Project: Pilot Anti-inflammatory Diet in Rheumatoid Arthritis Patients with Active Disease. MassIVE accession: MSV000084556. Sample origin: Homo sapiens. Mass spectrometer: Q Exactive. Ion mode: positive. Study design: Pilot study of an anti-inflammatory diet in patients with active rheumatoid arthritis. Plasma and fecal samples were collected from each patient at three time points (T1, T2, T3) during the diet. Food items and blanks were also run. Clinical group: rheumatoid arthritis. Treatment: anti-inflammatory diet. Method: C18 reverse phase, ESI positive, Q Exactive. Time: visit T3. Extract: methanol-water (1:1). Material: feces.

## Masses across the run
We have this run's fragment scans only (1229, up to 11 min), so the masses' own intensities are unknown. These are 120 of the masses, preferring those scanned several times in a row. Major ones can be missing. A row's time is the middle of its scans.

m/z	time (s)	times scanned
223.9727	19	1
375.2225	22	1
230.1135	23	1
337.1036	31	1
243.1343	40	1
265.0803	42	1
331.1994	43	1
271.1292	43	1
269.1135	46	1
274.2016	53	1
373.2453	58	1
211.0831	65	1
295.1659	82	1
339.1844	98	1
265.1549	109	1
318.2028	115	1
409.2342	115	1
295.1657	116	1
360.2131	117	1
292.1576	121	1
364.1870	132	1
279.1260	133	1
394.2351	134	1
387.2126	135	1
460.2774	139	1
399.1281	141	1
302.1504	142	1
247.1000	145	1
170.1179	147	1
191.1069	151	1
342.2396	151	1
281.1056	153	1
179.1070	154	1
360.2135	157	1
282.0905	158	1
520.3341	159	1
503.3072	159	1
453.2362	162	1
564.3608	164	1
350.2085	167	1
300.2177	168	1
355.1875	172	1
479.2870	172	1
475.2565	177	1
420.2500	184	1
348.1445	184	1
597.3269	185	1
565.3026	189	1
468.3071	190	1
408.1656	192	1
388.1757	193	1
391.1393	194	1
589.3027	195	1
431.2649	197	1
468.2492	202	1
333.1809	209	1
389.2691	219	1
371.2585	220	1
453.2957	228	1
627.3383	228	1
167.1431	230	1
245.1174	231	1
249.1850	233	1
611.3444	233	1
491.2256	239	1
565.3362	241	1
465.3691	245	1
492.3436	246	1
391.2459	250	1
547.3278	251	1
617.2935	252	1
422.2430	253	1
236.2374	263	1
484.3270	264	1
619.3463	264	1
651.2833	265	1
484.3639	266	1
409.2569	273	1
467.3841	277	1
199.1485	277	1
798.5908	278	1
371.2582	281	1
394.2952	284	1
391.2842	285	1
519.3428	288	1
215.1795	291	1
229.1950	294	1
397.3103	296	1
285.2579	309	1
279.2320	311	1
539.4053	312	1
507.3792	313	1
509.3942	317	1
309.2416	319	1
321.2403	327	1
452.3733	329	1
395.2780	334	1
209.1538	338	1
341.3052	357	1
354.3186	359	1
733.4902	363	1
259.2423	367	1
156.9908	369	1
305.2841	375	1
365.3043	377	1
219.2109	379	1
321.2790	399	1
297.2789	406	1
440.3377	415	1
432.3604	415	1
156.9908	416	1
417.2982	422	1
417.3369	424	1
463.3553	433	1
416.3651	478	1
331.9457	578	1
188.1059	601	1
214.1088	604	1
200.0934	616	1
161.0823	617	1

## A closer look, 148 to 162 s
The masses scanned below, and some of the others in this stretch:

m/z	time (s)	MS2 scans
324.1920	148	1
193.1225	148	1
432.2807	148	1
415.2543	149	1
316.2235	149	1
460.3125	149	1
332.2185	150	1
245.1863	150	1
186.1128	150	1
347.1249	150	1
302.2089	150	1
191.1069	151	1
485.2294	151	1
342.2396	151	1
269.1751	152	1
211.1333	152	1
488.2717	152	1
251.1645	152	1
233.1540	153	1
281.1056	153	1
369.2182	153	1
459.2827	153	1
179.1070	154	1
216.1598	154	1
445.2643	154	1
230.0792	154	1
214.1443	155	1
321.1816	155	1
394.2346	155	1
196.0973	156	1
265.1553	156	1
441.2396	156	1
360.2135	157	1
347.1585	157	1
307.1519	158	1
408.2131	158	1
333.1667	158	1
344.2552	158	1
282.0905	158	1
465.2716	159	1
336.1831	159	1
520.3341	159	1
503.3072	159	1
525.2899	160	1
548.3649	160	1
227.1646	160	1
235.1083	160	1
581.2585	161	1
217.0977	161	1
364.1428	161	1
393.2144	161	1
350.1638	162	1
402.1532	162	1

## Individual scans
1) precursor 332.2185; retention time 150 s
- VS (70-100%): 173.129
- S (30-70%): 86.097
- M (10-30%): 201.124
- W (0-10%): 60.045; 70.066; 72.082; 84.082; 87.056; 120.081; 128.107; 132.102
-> Likely formula C15H29N3O5 ([M+H]+, ion C15H30N3O5+). Estimated probability 0.98. Class: Carboxylic acids and derivatives.
Candidates for C15H29N3O5 [M+H]+, with the chance of each:
Ser-Ile-Ile, CCC(C)C(NC(=O)C(NC(=O)C(N)CO)C(C)CC)C(=O)O: 16%
Ser-Ile-Leu, CCC(C)C(NC(=O)C(N)CO)C(=O)NC(CC(C)C)C(=O)O: 10%
Ser-Leu-Leu, CC(C)CC(NC(=O)C(CC(C)C)NC(=O)C(N)CO)C(=O)O: 4%
Ser-Leu-Ile, CCC(C)C(NC(=O)C(CC(C)C)NC(=O)C(N)CO)C(=O)O: 4%
not listed: 66%
Peaks:
201.124 = C9H17N2O3+ (loss of C6H13NO2)
173.129 = C8H17N2O2+ (loss of C7H13NO3)
132.102 = C6H14NO2+
128.107 = C7H14NO+
120.081 = C8H10N+
87.056 = C3H7N2O+
86.097 = C5H12N+
84.082 = C5H10N+
60.045 = C2H6NO+

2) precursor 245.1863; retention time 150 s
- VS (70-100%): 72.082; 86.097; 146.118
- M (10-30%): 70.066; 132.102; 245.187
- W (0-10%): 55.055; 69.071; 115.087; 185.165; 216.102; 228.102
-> Likely formula C12H24N2O3 ([M+H]+, ion C12H25N2O3+). Estimated probability 1.00. Class: Carboxylic acids and derivatives.
Peaks:
245.187 = C12H25N2O3+ precursor
185.165 = C10H21N2O+ (loss of C2H4O2)
146.118 = C7H16NO2+ (loss of C5H9NO)
132.102 = C6H14NO2+ (loss of C6H11NO)
86.097 = C5H12N+ (loss of C7H13NO3)
72.082 = C4H10N+ (loss of C8H15NO3)
70.066 = C4H8N+ (loss of C8H17NO3)
55.055 = C4H7+ (loss of C8H18N2O3)

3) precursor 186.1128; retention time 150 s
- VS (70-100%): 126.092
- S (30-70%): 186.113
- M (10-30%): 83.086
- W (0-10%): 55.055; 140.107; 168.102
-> The ion is C9H16NO3+. Estimated probability 0.99.
Peaks:
186.113 = C9H16NO3+ precursor
140.107 = C8H14NO+ (loss of CH2O2)
126.092 = C7H12NO+ (loss of C2H4O2)
83.086 = C6H11+ (loss of C3H5NO3)

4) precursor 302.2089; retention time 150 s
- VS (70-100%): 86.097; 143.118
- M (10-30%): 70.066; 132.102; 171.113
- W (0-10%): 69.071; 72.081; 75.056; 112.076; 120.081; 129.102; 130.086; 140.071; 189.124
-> Likely formula C14H27N3O4 ([M+H]+, ion C14H28N3O4+). Estimated probability 0.97.
Candidates for C14H27N3O4 [M+H]+, with the chance of each:
Gly-Ile-Ile, CCC(C)C(NC(=O)C(NC(=O)CN)C(C)CC)C(=O)O: 17%
Gly-Leu-Ile, CCC(C)C(NC(=O)C(CC(C)C)NC(=O)CN)C(=O)O: 5%
Gly-Ile-Leu, CCC(C)C(NC(=O)CN)C(=O)NC(CC(C)C)C(=O)O: 4%
not listed: 74%
Peaks:
189.124 = C8H17N2O3+ (loss of C6H11NO)
171.113 = C8H15N2O2+ (loss of C6H13NO2)
143.118 = C7H15N2O+ (loss of C7H13NO3)
132.102 = C6H14NO2+ (loss of C8H14N2O2)
120.081 = C8H10N+
86.097 = C5H12N+
75.056 = C2H7N2O+
72.081 = C4H10N+
70.066 = C4H8N+
69.071 = C5H9+

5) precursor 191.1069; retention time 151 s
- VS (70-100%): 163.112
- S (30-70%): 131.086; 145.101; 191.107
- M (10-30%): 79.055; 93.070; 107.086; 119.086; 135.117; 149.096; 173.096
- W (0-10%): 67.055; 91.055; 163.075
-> The ion is C12H15O2+. May be an in-source fragment. Estimated probability 1.00.
Peaks:
191.107 = C12H15O2+ precursor
173.096 = C12H13O+ (loss of H2O)
163.112 = C11H15O+ (loss of CO)
163.075 = C10H11O2+ (loss of C2H4)
149.096 = C10H13O+ (loss of C2H2O)
145.101 = C11H13+ (loss of CH2O2)
135.117 = C10H15+ (loss of C2O2)
131.086 = C10H11+ (loss of C2H4O2)
119.086 = C9H11+ (loss of C3H4O2)
107.086 = C8H11+ (loss of C4H4O2)
93.070 = C7H9+ (loss of C5H6O2)
91.055 = C7H7+ (loss of C5H8O2)
79.055 = C6H7+ (loss of C6H8O2)
67.055 = C5H7+ (loss of C7H8O2)

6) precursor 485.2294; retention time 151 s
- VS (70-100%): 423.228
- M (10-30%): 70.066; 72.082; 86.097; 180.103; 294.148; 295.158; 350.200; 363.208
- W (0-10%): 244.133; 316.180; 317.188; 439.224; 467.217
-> Best ion formula, uncertain: C26H33N2O7+. Estimated probability 0.50.
Peaks:
439.224 = C25H31N2O5+ (loss of CH2O2)
423.228 = C25H31N2O4+ (loss of CH2O3)
363.208 = C23H27N2O2+ (loss of C3H6O5)
350.200 = C22H26N2O2+•
317.188 = C18H25N2O3+ (loss of C8H8O4)
295.158 = C19H21NO2+•
294.148 = C16H22O5+•
180.103 = C10H14NO2+
86.097 = C5H12N+
72.082 = C4H10N+
70.066 = C4H8N+

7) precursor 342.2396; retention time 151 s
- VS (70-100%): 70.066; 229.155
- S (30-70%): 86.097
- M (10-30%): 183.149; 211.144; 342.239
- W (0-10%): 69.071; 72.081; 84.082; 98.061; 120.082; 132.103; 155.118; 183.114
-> Putatively diprotin A (C17H31N3O4, [M+H]+): CCC(C)C(N)C(=O)N1CCCC1C(=O)NC(C(=O)O)C(C)CC Regioisomers cannot be ruled out by MS2. Class: Carboxylic acids and derivatives.
Peaks:
342.239 = C17H32N3O4+ precursor
229.155 = C11H21N2O3+ (loss of C6H11NO)
211.144 = C11H19N2O2+ (loss of C6H13NO2)
183.149 = C10H19N2O+ (loss of C7H13NO3)
132.103 = C6H14NO2+
98.061 = C5H8NO+
86.097 = C5H12N+
70.066 = C4H8N+
69.071 = C5H9+

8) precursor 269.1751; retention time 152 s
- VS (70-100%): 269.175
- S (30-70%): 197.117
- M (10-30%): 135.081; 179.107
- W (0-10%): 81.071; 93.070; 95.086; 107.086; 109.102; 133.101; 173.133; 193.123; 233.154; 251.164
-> Likely formula C15H24O4 ([M+H]+, ion C15H25O4+). Estimated probability 0.85.
Peaks:
269.175 = C15H25O4+ precursor
251.164 = C15H23O3+ (loss of H2O)
233.154 = C15H21O2+ (loss of 2 H2O)
197.117 = C11H17O3+ (loss of C4H8O)
193.123 = C12H17O2+ (loss of C3H8O2)
179.107 = C11H15O2+ (loss of C4H10O2)
173.133 = C13H17+
135.081 = C9H11O+ (loss of C6H14O3)
133.101 = C10H13+ (loss of C5H12O4)
109.102 = C8H13+ (loss of C7H12O4)
107.086 = C8H11+ (loss of C7H14O4)
95.086 = C7H11+ (loss of C8H14O4)
93.070 = C7H9+ (loss of C8H16O4)
81.071 = C6H9+ (loss of C9H16O4)

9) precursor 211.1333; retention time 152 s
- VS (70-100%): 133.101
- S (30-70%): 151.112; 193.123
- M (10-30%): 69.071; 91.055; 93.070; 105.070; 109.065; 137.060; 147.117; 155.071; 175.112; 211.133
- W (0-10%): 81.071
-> [M+H]+, C12H18O3, C1(CC(=O)O)CCC(=O)C1CC=CCC, Jasmonic acid [level 2].
Peaks:
211.133 = C12H19O3+ precursor
193.123 = C12H17O2+ (loss of H2O)
175.112 = C12H15O+ (loss of 2 H2O)
155.071 = C8H11O3+ (loss of C4H8)
151.112 = C10H15O+ (loss of C2H4O2)
147.117 = C11H15+ (loss of CH2O2 + H2O)
137.060 = C8H9O2+ (loss of C4H10O)
133.101 = C10H13+ (loss of C2H6O3)
109.065 = C7H9O+ (loss of C5H10O2)
105.070 = C8H9+ (loss of C4H10O3)
93.070 = C7H9+ (loss of C5H10O3)
91.055 = C7H7+ (loss of C5H12O3)
81.071 = C6H9+ (loss of C6H10O3)
69.071 = C5H9+ (loss of C7H10O3)

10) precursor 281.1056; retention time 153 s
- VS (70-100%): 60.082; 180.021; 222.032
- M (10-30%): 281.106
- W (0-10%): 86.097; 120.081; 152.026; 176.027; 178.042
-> Likely formula C14H18ClN2O2 ([M]+, ion C14H18ClN2O2+). Estimated probability 0.84.
Candidates for C14H18ClN2O2 [M]+, with the chance of each:
C[N+](C)(C)C(Cc1c[nH]c2ccc(Cl)cc12)C(=O)O (in silico): 7%
C[N+](C)(C)C(Cc1c[nH]c2c(Cl)cccc12)C(=O)O (in silico): 5%
not listed: 88%
Peaks:
281.106 = C14H18ClN2O2+ precursor
222.032 = C11H9ClNO2+ (loss of C3H9N)
180.021 = C9H7ClNO+ (loss of C5H11NO)
60.082 = C3H10N+

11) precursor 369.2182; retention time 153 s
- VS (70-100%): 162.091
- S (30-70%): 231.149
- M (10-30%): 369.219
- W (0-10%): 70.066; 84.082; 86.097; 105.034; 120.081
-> Likely formula C22H28N2O3 ([M+H]+, ion C22H29N2O3+). Estimated probability 0.96.
Peaks:
369.219 = C22H29N2O3+ precursor
231.149 = C14H19N2O+ (loss of C8H10O2)
162.091 = C10H12NO+
105.034 = C7H5O+
86.097 = C5H12N+
84.082 = C5H10N+

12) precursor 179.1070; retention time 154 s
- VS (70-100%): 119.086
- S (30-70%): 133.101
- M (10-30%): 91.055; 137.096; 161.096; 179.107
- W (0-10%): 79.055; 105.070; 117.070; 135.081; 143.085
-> The ion is C11H15O2+. Estimated probability 1.00.
Peaks:
179.107 = C11H15O2+ precursor
161.096 = C11H13O+ (loss of H2O)
137.096 = C9H13O+ (loss of C2H2O)
133.101 = C10H13+ (loss of CH2O2)
119.086 = C9H11+ (loss of C2H4O2)
117.070 = C9H9+ (loss of C2H6O2)
105.070 = C8H9+ (loss of C3H6O2)
91.055 = C7H7+ (loss of C4H8O2)

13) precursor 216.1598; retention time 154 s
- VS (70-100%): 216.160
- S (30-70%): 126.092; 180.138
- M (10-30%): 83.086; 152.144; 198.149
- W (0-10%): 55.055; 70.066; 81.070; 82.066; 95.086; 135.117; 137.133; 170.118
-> The ion is C11H22NO3+. Estimated probability 1.00.
Peaks:
216.160 = C11H22NO3+ precursor
198.149 = C11H20NO2+ (loss of H2O)
180.138 = C11H18NO+ (loss of 2 H2O)
152.144 = C10H18N+ (loss of CH2O2 + H2O)
137.133 = C10H17+ (loss of CH5NO3)
135.117 = C10H15+
126.092 = C7H12NO+ (loss of C4H10O2)
95.086 = C7H11+ (loss of C4H11NO3)
83.086 = C6H11+ (loss of C5H11NO3)
82.066 = C5H8N+ (loss of C6H14O3)
81.070 = C6H9+ (loss of C5H13NO3)
70.066 = C4H8N+ (loss of C7H14O3)
55.055 = C4H7+ (loss of C7H15NO3)

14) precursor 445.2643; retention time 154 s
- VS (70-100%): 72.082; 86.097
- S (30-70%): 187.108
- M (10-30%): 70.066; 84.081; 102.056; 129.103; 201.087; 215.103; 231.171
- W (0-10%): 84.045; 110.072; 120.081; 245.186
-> Likely formula C20H36N4O7 ([M+H]+, ion C20H37N4O7+). Estimated probability 0.98.
Peaks:
245.186 = C12H25N2O3+
231.171 = C11H23N2O3+
215.103 = C9H15N2O4+
201.087 = C8H13N2O4+
187.108 = C8H15N2O3+
129.103 = C6H13N2O+
120.081 = C8H10N+
110.072 = C5H8N3+
102.056 = C4H8NO2+
86.097 = C5H12N+
84.081 = C5H10N+
84.045 = C4H6NO+
72.082 = C4H10N+
70.066 = C4H8N+

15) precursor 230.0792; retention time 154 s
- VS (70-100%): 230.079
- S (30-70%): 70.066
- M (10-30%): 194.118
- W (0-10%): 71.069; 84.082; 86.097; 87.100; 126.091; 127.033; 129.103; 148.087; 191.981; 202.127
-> [M+Na]+ of C11H13NO3; best candidate, uncertain: N-acetylphenylalanine, CC(=O)NC(Cc1ccccc1)C(=O)O. This spectrum alone may not be enough to confirm it. Estimated probability 0.57.
Candidates for C11H13NO3 [M+Na]+, with the chance of each:
N-acetylphenylalanine, CC(=O)NC(Cc1ccccc1)C(=O)O: 57%
not listed: 43%
Peaks:
230.079 = C11H13NNaO3+ precursor
126.091 = C7H12NO+ (loss of C4HNaO2)
84.082 = C5H10N+ (loss of C6H3NaO3)
70.066 = C4H8N+ (loss of C7H5NaO3)

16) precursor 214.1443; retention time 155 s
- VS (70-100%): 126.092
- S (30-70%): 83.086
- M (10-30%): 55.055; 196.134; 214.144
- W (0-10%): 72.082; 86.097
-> The ion is C11H20NO3+. Estimated probability 1.00.
Peaks:
214.144 = C11H20NO3+ precursor
196.134 = C11H18NO2+ (loss of H2O)
126.092 = C7H12NO+ (loss of C4H8O2)
83.086 = C6H11+ (loss of C5H9NO3)
55.055 = C4H7+ (loss of C7H13NO3)

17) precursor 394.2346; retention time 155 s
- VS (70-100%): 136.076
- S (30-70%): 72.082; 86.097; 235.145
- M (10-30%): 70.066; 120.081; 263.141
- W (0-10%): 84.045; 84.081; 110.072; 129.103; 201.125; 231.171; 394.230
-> Likely formula C20H31N3O5 ([M+H]+, ion C20H32N3O5+). Estimated probability 0.97.
Candidates for C20H31N3O5 [M+H]+, with the chance of each:
Tyr-Val-Leu, CC(C)CC(NC(=O)C(NC(=O)C(N)Cc1ccc(O)cc1)C(C)C)C(=O)O: 7%
Val-Tyr-Ile, CCC(C)C(NC(=O)C(Cc1ccc(O)cc1)NC(=O)C(N)C(C)C)C(=O)O: 3%
not listed: 90%
Peaks:
263.141 = C14H19N2O3+ (loss of C6H13NO2)
235.145 = C13H19N2O2+ (loss of C7H13NO3)
231.171 = C11H23N2O3+ (loss of C9H9NO2)
136.076 = C8H10NO+
129.103 = C6H13N2O+
120.081 = C8H10N+
110.072 = C5H8N3+
86.097 = C5H12N+
84.081 = C5H10N+
84.045 = C4H6NO+
72.082 = C4H10N+
70.066 = C4H8N+

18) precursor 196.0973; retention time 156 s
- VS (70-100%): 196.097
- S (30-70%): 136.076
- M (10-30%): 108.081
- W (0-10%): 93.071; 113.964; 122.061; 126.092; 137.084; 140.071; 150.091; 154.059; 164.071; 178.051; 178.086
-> The ion is C10H14NO3+. Estimated probability 0.98.
Peaks:
196.097 = C10H14NO3+ precursor
164.071 = C9H10NO2+ (loss of CH4O)
150.091 = C9H12NO+ (loss of CH2O2)
140.071 = C7H10NO2+ (loss of C3H4O)
137.084 = C8H11NO+•
136.076 = C8H10NO+ (loss of C2H4O2)
126.092 = C7H12NO+ (loss of C3H2O2)
108.081 = C7H10N+ (loss of C3H4O3)

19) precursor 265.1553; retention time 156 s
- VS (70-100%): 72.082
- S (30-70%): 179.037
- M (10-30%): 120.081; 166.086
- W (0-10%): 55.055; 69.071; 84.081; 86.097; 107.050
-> Likely Valylphenylalanine, CC(C)C(N)C(=O)NC(Cc1ccccc1)C(=O)O or a close isomer (C14H20N2O3, [M+H]+). Estimated probability 0.84. Class: Carboxylic acids and derivatives.
Candidates for C14H20N2O3 [M+H]+, with the chance of each:
Valylphenylalanine, CC(C)C(N)C(=O)NC(Cc1ccccc1)C(=O)O: 37%
not listed: 63%
Peaks:
166.086 = C9H12NO2+ (loss of C5H9NO)
120.081 = C8H10N+ (loss of C6H11NO3)
72.082 = C4H10N+ (loss of C10H11NO3)
55.055 = C4H7+

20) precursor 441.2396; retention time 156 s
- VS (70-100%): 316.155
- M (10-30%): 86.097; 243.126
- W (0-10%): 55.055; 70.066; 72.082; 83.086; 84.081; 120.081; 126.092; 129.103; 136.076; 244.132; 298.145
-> By mass alone: 86.097 C5H12N+. Ranked ion formulas (unconfirmed): C25H33N2O5+, score 0.22.

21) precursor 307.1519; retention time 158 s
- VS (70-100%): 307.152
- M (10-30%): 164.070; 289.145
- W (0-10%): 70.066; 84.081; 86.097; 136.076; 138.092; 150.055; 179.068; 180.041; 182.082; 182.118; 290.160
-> By mass alone: 138.092 C8H12NO+, 86.097 C5H12N+, 84.081 C5H10N+, 70.066 C4H8N+. Often a marker: 86.097 (leucine or isoleucine immonium), 84.081 (lysine or pipecolate immonium), 70.066 (proline immonium); isomers are possible.

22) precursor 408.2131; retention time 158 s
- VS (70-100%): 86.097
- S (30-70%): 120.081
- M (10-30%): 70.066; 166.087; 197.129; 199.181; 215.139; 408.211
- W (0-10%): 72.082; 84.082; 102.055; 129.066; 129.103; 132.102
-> Likely formula C20H29N3O6 ([M+H]+, ion C20H30N3O6+). Estimated probability 0.97.
Candidates for C20H29N3O6 [M+H]+, with the chance of each:
Glu-Phe-Ile, CCC(C)C(NC(=O)C(Cc1ccccc1)NC(=O)C(N)CCC(=O)O)C(=O)O: 10%
Glu-Ile-Phe, CCC(C)C(NC(=O)C(N)CCC(=O)O)C(=O)NC(Cc1ccccc1)C(=O)O: 7%
not listed: 83%
Peaks:
408.211 = C20H30N3O6+ precursor
215.139 = C10H19N2O3+ (loss of C10H11NO3)
199.181 = C11H23N2O+
197.129 = C10H17N2O2+
166.087 = C9H12NO2+
132.102 = C6H14NO2+
129.103 = C6H13N2O+
129.066 = C5H9N2O2+
120.081 = C8H10N+
102.055 = C4H8NO2+
86.097 = C5H12N+
84.082 = C5H10N+
72.082 = C4H10N+
70.066 = C4H8N+

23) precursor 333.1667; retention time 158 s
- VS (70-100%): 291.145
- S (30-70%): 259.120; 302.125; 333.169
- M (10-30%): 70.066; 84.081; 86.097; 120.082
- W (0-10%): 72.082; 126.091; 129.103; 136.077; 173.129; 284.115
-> Losses from the precursor: CH5N to 302.125. By mass alone: 173.129 C8H17N2O2+, 129.103 C6H13N2O+, 126.091 C7H12NO+, 120.082 C8H10N+, 86.097 C5H12N+, 84.081 C5H10N+, 72.082 C4H10N+, 70.066 C4H8N+. Often a marker: 120.082 (phenylalanine immonium), 86.097 (leucine or isoleucine immonium), 70.066 (proline immonium); isomers are possible. Ranked ion formulas (unconfirmed): C15H29N2O2S2+, score 0.22.

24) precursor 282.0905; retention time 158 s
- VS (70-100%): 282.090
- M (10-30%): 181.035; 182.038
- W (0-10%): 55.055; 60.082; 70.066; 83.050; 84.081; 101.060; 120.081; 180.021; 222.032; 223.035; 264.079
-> By mass alone: 120.081 C8H10N+, 101.060 C5H9O2+, 84.081 C5H10N+, 83.050 C5H7O+, 70.066 C4H8N+, 60.082 C3H10N+, 55.055 C4H7+.

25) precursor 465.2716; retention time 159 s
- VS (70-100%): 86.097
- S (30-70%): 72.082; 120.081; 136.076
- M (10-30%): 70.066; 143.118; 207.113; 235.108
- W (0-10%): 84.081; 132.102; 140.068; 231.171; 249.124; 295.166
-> Likely formula C23H36N4O6 ([M+H]+, ion C23H37N4O6+). Estimated probability 0.94.
Peaks:
295.166 = C15H23N2O4+ (loss of C8H14N2O2)
249.124 = C13H17N2O3+
235.108 = C12H15N2O3+
231.171 = C11H23N2O3+
207.113 = C11H15N2O2+
143.118 = C7H15N2O+
136.076 = C8H10NO+
132.102 = C6H14NO2+
120.081 = C8H10N+
86.097 = C5H12N+
84.081 = C5H10N+
72.082 = C4H10N+
70.066 = C4H8N+

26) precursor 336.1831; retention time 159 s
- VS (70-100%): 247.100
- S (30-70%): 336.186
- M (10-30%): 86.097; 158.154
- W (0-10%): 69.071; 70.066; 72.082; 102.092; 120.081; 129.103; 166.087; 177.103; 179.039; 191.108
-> Formula C18H26ClN3O, ion [M+H]+. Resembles Hydroxychloroquine (CCN(CCO)CCCC(C)Nc1ccnc2cc(Cl)ccc12) but not peak for peak; possibly an isomer.
Peaks:
336.186 = C18H27ClN3O+ precursor
247.100 = C14H16ClN2+ (loss of C4H11NO)
158.154 = C9H20NO+ (loss of C9H7ClN2)
102.092 = C5H12NO+
72.082 = C4H10N+
69.071 = C5H9+

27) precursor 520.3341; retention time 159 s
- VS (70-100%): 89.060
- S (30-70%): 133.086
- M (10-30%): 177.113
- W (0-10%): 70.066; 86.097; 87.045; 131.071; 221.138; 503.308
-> undecaethylene glycol, C22H46O12, [M+NH4]+, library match (level 2). SMILES OCCOCCOCCOCCOCCOCCOCCOCCOCCOCCOCCO. Belongs to Organooxygen compounds.
Peaks:
503.308 = C22H47O12+ (loss of NH3)
221.138 = C10H21O5+
177.113 = C8H17O4+
133.086 = C6H13O3+
131.071 = C6H11O3+
89.060 = C4H9O2+
87.045 = C4H7O2+

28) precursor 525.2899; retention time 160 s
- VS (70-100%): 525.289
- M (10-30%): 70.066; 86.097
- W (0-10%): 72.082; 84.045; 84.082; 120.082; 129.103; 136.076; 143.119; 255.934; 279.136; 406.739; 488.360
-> Appears at about the same time as scan 27, and the two masses fit one molecule, C22H46O12, as [M+NH4]+ there and [M+Na]+ here. Without that clue: By mass alone: 143.119 C7H15N2O+, 136.076 C8H10NO+, 129.103 C6H13N2O+, 120.082 C8H10N+, 86.097 C5H12N+, 84.082 C5H10N+, 84.045 C4H6NO+, 72.082 C4H10N+, 70.066 C4H8N+. Often a marker: 136.076 (tyrosine immonium), 120.082 (phenylalanine immonium), 86.097 (leucine or isoleucine immonium); isomers are possible.

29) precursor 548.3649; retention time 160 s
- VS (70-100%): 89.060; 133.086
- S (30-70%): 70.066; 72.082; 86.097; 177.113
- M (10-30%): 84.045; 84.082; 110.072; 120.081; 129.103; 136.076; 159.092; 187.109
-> Best ion formula, uncertain: C24H54NO12+. Estimated probability 0.66.
Peaks:
177.113 = C8H17O4+
136.076 = C8H10NO+
133.086 = C6H13O3+
120.081 = C8H10N+
89.060 = C4H9O2+
86.097 = C5H12N+
84.082 = C5H10N+
84.045 = C4H6NO+
72.082 = C4H10N+
70.066 = C4H8N+

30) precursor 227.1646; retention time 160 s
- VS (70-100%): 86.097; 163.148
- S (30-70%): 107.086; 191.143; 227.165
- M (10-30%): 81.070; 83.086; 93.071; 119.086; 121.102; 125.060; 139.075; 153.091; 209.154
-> Losses from the precursor: H2O to 209.154, 2 H2O to 191.143, CH2O2 + H2O to 163.148. By mass alone: 163.148 C12H19+, 125.060 C7H9O2+, 121.102 C9H13+, 107.086 C8H11+, 93.071 C7H9+, 83.086 C6H11+, 81.070 C6H9+.

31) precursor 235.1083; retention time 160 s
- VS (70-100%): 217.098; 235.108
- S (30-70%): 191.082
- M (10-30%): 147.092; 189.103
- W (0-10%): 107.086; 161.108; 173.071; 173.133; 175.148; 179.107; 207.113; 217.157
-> The ion is C12H15N2O3+. Estimated probability 1.00.
Peaks:
235.108 = C12H15N2O3+ precursor
217.098 = C12H13N2O2+ (loss of H2O)
191.082 = C10H11N2O2+ (loss of C2H4O)
189.103 = C11H13N2O+ (loss of CH2O2)
161.108 = C10H13N2+ (loss of C2H2O3)
147.092 = C9H11N2+ (loss of C3H4O3)

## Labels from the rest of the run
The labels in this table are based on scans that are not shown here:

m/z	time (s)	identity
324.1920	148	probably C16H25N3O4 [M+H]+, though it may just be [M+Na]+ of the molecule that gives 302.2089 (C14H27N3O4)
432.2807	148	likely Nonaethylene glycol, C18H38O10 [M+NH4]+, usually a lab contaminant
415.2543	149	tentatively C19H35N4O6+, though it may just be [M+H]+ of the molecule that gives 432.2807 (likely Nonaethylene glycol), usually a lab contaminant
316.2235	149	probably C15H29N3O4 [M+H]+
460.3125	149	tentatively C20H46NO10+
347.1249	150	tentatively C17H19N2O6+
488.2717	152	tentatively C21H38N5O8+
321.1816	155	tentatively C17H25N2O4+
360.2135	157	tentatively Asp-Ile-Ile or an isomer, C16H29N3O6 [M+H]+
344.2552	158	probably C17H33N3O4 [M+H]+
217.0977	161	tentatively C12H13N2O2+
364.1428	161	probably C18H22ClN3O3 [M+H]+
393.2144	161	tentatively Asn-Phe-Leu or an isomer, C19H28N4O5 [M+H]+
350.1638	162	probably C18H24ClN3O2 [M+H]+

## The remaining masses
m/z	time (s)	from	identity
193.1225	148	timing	probably [M+H-H2O]+ of the molecule that gives 211.1333 (putatively Jasmonic acid)
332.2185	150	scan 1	probably C15H29N3O5 [M+H]+
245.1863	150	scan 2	probably C12H24N2O3 [M+H]+
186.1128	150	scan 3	C9H16NO3+
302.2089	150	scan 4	probably C14H27N3O4 [M+H]+
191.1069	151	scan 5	C12H15O2+
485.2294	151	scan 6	tentatively C26H33N2O7+
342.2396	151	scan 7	putatively diprotin A or an isomer, C17H31N3O4 [M+H]+
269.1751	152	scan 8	probably C15H24O4 [M+H]+
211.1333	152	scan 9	putatively Jasmonic acid, C12H18O3 [M+H]+
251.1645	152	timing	probably [M+H-H2O]+ of the molecule that gives 269.1751 (C15H24O4)
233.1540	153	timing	probably [M+H-2H2O]+ of the molecule that gives 269.1751 (C15H24O4)
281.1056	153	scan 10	probably C14H18ClN2O2 [M]+
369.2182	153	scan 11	probably C22H28N2O3 [M+H]+
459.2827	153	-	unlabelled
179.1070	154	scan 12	C11H15O2+
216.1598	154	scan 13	C11H22NO3+
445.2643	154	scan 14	probably C20H36N4O7 [M+H]+
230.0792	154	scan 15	tentatively N-acetylphenylalanine, C11H13NO3 [M+Na]+
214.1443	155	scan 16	C11H20NO3+
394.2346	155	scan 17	probably C20H31N3O5 [M+H]+
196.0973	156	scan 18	C10H14NO3+
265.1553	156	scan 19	likely Valylphenylalanine or an isomer, C14H20N2O3 [M+H]+
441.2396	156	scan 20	unlabelled
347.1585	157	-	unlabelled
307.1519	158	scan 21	unlabelled
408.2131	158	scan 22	probably C20H29N3O6 [M+H]+
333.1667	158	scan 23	unlabelled
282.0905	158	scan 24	unlabelled
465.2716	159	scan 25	probably C23H36N4O6 [M+H]+
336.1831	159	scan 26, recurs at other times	tentatively Hydroxychloroquine or an isomer, C18H26ClN3O [M+H]+ (perhaps background, or a peak's tail)
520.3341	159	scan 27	putatively undecaethylene glycol, C22H46O12 [M+NH4]+, usually a lab contaminant
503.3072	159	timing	probably [M+H]+ of the molecule that gives 520.3341 (putatively undecaethylene glycol), usually a lab contaminant
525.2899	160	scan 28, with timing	probably [M+Na]+ of the molecule that gives 520.3341 (putatively undecaethylene glycol), usually a lab contaminant
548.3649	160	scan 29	tentatively C24H54NO12+
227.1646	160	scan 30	unlabelled
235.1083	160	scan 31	C12H15N2O3+
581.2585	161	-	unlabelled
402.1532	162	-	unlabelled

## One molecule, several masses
- At 152 s, 3 masses probably come from one molecule, C15H24O4: 269.1751 [M+H]+, 251.1645 [M+H-H2O]+ and 233.1540 [M+H-2H2O]+.
- At 152 s, 2 masses probably come from one molecule, putatively Jasmonic acid (C12H18O3): 211.1333 [M+H]+ and 193.1225 [M+H-H2O]+.
- At 159 s, 3 masses probably come from one molecule, putatively undecaethylene glycol (C22H46O12), usually a lab contaminant: 520.3341 [M+NH4]+, 503.3072 [M+H]+ and 525.2899 [M+Na]+.